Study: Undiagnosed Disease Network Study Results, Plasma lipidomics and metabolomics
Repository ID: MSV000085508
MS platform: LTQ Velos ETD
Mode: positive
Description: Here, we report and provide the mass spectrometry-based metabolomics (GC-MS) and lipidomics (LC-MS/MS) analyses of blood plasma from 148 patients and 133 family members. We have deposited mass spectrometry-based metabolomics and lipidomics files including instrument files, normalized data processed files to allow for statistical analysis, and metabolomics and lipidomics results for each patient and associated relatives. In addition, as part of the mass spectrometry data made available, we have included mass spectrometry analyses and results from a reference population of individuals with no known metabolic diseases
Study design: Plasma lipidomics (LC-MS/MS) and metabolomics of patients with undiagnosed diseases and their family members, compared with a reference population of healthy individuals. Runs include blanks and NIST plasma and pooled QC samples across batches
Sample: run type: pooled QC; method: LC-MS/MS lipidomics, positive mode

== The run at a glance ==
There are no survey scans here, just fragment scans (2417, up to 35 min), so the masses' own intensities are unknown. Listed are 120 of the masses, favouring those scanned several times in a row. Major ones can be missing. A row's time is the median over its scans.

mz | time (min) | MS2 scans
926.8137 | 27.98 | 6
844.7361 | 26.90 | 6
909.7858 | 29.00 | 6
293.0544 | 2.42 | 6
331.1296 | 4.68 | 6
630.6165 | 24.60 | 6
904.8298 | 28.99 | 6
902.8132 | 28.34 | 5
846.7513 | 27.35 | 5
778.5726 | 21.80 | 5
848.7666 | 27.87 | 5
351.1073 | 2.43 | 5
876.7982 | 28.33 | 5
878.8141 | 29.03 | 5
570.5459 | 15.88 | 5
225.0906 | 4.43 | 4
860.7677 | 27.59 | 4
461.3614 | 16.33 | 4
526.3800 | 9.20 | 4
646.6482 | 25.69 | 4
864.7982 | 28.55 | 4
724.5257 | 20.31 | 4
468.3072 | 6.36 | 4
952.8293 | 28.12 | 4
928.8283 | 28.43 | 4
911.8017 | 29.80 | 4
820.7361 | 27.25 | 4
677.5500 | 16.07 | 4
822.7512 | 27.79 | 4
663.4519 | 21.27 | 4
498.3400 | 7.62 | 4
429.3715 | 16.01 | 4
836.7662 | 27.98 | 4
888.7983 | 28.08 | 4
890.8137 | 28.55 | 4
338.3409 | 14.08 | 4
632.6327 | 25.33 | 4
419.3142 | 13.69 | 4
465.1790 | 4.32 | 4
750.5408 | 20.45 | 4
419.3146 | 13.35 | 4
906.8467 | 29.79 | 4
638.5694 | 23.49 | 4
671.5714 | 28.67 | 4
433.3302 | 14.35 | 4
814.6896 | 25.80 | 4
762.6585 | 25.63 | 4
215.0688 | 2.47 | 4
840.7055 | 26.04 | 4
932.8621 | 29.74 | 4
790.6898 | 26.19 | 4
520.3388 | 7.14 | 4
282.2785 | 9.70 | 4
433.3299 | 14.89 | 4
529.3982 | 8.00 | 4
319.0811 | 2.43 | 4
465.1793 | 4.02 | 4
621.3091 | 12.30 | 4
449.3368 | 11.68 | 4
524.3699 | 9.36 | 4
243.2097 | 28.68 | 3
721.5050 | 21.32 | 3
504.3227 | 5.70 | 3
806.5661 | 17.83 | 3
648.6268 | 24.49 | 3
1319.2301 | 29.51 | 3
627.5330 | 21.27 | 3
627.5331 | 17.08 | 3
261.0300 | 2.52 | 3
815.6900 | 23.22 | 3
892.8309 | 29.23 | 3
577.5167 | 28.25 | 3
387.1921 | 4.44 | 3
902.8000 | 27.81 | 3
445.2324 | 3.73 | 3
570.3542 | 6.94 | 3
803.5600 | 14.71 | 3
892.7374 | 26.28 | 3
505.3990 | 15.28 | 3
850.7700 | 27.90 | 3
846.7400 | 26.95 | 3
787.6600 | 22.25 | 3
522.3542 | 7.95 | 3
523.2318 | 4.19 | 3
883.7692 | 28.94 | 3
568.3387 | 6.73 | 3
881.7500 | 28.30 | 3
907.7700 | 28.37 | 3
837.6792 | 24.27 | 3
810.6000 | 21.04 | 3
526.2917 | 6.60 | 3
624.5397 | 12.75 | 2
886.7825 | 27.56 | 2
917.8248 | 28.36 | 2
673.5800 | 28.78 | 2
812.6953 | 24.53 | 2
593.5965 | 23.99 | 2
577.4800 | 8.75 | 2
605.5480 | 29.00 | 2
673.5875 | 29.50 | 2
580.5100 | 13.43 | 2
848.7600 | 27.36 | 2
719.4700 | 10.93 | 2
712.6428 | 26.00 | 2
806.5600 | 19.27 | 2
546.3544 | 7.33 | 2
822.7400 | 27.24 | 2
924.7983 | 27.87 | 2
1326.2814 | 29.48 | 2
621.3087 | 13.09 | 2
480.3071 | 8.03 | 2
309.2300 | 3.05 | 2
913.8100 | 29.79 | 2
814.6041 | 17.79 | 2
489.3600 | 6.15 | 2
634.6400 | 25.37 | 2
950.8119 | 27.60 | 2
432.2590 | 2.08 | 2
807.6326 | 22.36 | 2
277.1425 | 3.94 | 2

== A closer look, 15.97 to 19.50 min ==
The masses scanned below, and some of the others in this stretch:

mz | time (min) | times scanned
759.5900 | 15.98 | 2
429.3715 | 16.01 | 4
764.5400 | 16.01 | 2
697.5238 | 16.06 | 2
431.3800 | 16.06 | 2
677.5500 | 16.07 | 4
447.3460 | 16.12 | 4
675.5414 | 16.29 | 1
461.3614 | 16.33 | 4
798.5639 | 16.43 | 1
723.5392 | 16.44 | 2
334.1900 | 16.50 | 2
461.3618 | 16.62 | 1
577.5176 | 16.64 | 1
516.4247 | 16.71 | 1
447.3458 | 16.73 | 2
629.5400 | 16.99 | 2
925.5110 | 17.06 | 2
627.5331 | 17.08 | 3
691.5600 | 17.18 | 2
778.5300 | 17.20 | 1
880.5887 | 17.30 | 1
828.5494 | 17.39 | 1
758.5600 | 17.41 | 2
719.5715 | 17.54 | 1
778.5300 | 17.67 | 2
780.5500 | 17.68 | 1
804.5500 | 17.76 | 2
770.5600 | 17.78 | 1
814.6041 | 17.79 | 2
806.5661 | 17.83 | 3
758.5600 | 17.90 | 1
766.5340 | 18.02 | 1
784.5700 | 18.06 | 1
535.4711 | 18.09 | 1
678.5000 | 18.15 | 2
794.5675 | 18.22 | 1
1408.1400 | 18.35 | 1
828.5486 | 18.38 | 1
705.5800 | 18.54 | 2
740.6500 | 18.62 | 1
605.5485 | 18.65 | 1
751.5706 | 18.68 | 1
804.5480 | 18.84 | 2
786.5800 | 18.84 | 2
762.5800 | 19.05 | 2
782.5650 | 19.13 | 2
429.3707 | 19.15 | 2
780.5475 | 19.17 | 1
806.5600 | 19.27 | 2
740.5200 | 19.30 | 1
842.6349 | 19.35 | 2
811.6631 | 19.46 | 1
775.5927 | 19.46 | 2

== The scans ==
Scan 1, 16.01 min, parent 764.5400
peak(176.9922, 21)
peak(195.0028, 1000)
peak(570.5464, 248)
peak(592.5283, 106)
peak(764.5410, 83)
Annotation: Ion formula probably C40H79NO10P+. A better scan would help confirm this.

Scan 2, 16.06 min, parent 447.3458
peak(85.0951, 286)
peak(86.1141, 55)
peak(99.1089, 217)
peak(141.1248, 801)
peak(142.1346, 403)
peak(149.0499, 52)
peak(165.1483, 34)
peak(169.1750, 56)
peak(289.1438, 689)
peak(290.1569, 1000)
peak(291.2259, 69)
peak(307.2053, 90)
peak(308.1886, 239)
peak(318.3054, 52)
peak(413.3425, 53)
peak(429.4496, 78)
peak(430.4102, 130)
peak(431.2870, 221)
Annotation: Ion formula probably C28H47O4+. Much of the strong signal is not assigned to this ion.

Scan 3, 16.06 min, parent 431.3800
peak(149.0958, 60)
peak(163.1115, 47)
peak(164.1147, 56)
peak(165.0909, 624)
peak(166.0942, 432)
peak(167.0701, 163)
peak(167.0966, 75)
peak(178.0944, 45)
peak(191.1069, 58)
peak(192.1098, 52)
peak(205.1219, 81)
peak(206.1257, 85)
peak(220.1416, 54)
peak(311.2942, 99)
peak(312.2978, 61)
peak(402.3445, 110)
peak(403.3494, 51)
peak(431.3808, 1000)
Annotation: By mass alone: 163.1115 C11H15O+, 149.0958 C10H13O+.

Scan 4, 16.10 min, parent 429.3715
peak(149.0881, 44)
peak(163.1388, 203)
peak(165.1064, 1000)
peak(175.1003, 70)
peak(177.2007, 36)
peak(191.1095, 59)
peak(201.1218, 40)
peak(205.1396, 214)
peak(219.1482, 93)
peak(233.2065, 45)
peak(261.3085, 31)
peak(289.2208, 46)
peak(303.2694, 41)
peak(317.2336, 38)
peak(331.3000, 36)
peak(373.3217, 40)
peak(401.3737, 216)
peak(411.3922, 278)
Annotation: The ion is C29H49O2+. A better scan would help confirm this. Much of the strong signal is not assigned to this ion.

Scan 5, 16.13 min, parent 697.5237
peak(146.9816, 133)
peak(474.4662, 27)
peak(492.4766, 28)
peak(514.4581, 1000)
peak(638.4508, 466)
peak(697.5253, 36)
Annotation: Lipid SM 32:1;O2 (C37H75N2O6P, [M+Na]+); chains and positions are not fixed. Confidence 0.97.
Fragment ions:
  146.9816 C2H5NaO4P+
  514.4581 C32H61NNaO2+
  638.4508 C34H66NNaO6P+ (loss of C3H9N)
  697.5253 C37H75N2NaO6P+ (precursor)

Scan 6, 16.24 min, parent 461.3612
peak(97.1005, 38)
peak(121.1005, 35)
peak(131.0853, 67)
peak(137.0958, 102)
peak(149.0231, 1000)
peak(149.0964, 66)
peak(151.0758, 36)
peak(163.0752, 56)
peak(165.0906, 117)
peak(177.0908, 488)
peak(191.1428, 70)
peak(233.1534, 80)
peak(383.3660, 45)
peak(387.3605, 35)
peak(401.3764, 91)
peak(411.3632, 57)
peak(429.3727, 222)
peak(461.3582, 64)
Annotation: Ion formula probably C29H49O4+. Confidence 0.83.
Fragment ions:
  131.0853 C10H11+
  137.0958 C9H13O+
  149.0231 C8H5O3+
  149.0964 C10H13O+
  163.0752 C10H11O2+
  165.0906 C10H13O2+
  177.0908 C11H13O2+
  191.1428 C13H19O+
  233.1534 C15H21O2+
  383.3660 C28H47+ (loss of CH2O4)
  461.3582 C29H49O4+ (precursor)

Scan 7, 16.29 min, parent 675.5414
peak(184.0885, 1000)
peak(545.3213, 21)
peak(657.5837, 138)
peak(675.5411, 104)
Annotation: Ion formula probably C37H76N2O6P+. Confidence 0.82.

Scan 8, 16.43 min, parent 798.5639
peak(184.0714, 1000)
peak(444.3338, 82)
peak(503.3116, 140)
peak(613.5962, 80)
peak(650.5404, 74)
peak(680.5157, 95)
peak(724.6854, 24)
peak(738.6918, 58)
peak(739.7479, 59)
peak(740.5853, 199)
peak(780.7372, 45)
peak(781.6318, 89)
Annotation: Ion formula probably C44H81NO9P+. A better scan would help confirm this.

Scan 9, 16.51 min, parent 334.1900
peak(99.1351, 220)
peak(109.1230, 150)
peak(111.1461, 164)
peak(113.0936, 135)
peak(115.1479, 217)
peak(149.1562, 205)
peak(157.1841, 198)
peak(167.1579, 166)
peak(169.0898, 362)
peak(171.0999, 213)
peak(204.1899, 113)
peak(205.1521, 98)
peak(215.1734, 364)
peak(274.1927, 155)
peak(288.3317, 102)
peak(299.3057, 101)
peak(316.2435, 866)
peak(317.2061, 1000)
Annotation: By mass alone: 115.1479 C8H19+.

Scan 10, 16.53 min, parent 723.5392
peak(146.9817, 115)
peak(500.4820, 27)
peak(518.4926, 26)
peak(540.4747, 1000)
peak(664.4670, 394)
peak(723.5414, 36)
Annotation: Tentatively the lipid SM 34:2;O2 (C39H77N2O6P, [M+Na]+). Confidence 0.55.
Fragment ions:
  146.9817 C2H5NaO4P+
  664.4670 C36H68NNaO6P+ (loss of C3H9N)
  723.5414 C39H77N2NaO6P+ (precursor)

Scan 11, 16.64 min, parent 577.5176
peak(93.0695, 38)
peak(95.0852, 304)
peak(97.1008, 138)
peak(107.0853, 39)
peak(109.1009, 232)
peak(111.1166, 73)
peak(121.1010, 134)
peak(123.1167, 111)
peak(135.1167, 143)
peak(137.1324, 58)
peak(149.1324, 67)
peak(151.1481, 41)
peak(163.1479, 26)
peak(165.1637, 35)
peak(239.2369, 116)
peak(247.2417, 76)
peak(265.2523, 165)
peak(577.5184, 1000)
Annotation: The ion is C37H69O4+. Confidence 1.00. Class: Glycerolipids.
Fragment ions:
  93.0695 C7H9+
  95.0852 C7H11+
  97.1008 C7H13+
  107.0853 C8H11+
  109.1009 C8H13+
  111.1166 C8H15+
  121.1010 C9H13+
  123.1167 C9H15+
  135.1167 C10H15+
  137.1324 C10H17+
  149.1324 C11H17+
  151.1481 C11H19+
  163.1479 C12H19+
  165.1637 C12H21+
  239.2369 C16H31O+
  247.2417 C18H31+
  265.2523 C18H33O+
  577.5184 C37H69O4+ (precursor)

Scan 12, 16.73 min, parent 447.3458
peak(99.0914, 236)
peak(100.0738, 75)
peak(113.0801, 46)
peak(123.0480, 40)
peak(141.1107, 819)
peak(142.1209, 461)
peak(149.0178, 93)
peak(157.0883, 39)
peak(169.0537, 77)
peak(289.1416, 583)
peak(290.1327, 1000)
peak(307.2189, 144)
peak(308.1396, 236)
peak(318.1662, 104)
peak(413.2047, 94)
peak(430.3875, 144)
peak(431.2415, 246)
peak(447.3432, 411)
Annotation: Ion formula probably C28H47O4+. A better scan would help confirm this. Much of the strong signal is not assigned to this ion.

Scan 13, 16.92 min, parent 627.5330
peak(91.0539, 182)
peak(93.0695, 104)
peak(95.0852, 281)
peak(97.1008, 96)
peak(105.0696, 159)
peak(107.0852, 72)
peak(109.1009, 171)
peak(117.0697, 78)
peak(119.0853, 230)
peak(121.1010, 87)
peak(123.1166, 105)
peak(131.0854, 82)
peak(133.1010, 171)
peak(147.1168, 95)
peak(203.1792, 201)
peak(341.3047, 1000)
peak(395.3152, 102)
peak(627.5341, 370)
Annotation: Ion formula probably C41H71O4+.
Fragment ions:
  91.0539 C7H7+
  93.0695 C7H9+
  95.0852 C7H11+
  97.1008 C7H13+
  105.0696 C8H9+
  107.0852 C8H11+
  109.1009 C8H13+
  117.0697 C9H9+
  119.0853 C9H11+
  121.1010 C9H13+
  123.1166 C9H15+
  131.0854 C10H11+
  133.1010 C10H13+
  147.1168 C11H15+
  203.1792 C15H23+
  341.3047 C21H41O3+
  395.3152 C24H43O4+
  627.5341 C41H71O4+ (precursor)

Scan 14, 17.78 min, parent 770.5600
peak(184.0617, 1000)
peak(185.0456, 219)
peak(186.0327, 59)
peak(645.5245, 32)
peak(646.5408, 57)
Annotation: Ion formula probably C43H79NO8P+. What was isolated is the M+2 isotope of that ion.

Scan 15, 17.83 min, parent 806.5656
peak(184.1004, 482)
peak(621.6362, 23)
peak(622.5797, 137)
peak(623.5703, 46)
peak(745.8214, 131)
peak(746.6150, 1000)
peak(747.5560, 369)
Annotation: Ion formula probably C46H81NO8P+. A better scan would help confirm this.

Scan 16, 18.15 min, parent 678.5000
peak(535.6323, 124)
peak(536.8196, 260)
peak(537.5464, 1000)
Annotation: Reads as inorganic or metal-containing ion. Confidence 0.65.

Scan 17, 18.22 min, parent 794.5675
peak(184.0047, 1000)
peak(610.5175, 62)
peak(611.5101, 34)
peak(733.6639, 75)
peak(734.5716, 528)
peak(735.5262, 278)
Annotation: Ion formula probably C45H81NO8P+. A better scan would help confirm this.

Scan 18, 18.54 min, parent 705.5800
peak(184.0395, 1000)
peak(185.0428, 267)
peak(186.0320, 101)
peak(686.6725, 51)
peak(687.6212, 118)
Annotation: Ion formula probably C40H82O7P+. A better scan would help confirm this. Much of the strong signal is not assigned to this ion.

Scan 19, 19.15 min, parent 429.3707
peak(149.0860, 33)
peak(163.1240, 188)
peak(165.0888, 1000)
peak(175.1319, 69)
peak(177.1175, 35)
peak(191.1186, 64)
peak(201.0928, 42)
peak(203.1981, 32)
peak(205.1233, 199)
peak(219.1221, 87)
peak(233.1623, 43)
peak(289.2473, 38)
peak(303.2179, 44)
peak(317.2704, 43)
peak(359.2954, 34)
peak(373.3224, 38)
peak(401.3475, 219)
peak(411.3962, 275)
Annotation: The ion is C29H49O2+. A better scan would help confirm this. Much of the strong signal is not assigned to this ion.

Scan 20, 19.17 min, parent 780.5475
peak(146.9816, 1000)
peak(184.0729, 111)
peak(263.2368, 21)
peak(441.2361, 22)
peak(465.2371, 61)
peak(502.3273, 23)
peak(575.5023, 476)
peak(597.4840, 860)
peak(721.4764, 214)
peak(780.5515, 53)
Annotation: C42H80NNaO8P+; most likely C42H80NO8P as [M+Na]+. No structure assigned. Confidence 0.83. Class: Glycerophospholipids.
Fragment ions:
  146.9816 C2H5NaO4P+
  465.2371 C23H39NaO6P+
  721.4764 C39H71NaO8P+ (loss of C3H9N)
  780.5515 C42H80NNaO8P+ (precursor)

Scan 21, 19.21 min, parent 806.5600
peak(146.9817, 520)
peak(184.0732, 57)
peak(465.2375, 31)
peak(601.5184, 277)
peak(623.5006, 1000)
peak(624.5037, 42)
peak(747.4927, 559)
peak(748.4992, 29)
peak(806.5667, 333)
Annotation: Ion formula probably C44H82NNaO8P+. Confidence 0.74. Class: Glycerophospholipids.
Fragment ions:
  146.9817 C2H5NaO4P+
  601.5184 C39H69O4+
  747.4927 C41H73NaO8P+ (loss of C3H9N)
  806.5667 C44H82NNaO8P+ (precursor)

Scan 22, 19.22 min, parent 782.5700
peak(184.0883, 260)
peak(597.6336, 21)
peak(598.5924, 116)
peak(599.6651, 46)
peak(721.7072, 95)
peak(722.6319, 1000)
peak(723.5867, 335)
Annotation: Ion formula probably C44H81NO8P+. A better scan would help confirm this. Much of the strong signal is not assigned to this ion.

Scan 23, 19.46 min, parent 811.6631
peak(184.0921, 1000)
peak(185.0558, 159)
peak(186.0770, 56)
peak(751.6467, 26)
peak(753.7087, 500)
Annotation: Ion formula probably C47H92N2O6P+. A better scan would help confirm this. Much of the strong signal is not assigned to this ion.

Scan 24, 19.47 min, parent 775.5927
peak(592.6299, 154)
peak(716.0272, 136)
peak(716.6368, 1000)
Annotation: Ion formula probably C42H84N2O8P+. A better scan would help confirm this. Much of the strong signal is not assigned to this ion.

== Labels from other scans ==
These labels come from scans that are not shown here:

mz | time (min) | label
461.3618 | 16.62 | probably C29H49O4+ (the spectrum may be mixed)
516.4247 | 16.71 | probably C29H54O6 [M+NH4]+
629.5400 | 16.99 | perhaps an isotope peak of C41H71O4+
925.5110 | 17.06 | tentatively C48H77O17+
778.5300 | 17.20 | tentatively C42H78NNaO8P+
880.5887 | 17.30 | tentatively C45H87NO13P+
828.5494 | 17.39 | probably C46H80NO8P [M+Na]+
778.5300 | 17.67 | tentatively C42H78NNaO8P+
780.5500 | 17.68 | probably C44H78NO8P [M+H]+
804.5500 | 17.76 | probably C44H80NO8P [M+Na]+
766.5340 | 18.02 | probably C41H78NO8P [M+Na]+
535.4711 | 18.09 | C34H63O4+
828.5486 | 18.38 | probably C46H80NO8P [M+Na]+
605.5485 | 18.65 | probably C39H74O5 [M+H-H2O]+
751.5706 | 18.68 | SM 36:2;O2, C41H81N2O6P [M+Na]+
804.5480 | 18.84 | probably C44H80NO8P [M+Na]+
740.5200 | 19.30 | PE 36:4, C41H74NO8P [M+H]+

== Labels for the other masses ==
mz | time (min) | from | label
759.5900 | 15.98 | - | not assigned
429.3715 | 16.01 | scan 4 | probably C29H49O2+ (the spectrum may be mixed)
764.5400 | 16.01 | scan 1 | tentatively C40H79NO10P+
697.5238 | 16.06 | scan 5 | SM 32:1;O2, C37H75N2O6P [M+Na]+
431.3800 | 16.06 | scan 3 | not assigned
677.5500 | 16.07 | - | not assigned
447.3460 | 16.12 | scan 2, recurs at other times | tentatively C28H47O4+ (the spectrum may be mixed) (perhaps background, or a peak's tail)
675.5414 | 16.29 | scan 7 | tentatively C37H76N2O6P+
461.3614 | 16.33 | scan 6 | tentatively C29H49O4+
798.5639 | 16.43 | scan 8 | tentatively C44H81NO9P+
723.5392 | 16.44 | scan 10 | tentatively SM 34:2;O2, C39H77N2O6P [M+Na]+
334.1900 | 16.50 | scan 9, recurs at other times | not assigned (perhaps background, or a peak's tail)
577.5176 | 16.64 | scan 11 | C37H69O4+
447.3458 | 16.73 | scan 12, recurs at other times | tentatively C28H47O4+ (the spectrum may be mixed) (perhaps background, or a peak's tail)
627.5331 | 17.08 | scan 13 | tentatively C41H71O4+
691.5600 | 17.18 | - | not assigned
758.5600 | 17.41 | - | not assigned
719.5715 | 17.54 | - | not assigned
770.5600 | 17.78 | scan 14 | perhaps an isotope peak of C43H79NO8P+
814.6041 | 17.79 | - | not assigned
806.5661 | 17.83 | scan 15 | tentatively C46H81NO8P+
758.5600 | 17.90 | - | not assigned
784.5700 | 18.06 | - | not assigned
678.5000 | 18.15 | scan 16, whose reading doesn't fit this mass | not assigned
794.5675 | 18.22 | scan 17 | tentatively C45H81NO8P+
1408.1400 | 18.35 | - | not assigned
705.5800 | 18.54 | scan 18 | tentatively C40H82O7P+ (the spectrum may be mixed)
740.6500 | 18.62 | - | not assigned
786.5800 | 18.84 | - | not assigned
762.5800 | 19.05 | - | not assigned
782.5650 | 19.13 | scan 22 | tentatively C44H81NO8P+ (the spectrum may be mixed)
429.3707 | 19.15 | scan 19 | probably C29H49O2+ (the spectrum may be mixed)
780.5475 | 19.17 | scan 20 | probably C42H80NO8P [M+Na]+
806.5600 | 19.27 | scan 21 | tentatively C44H82NNaO8P+
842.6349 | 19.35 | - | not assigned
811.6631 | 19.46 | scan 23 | tentatively C47H92N2O6P+ (the spectrum may be mixed)
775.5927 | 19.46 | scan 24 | tentatively C42H84N2O8P+ (the spectrum may be mixed)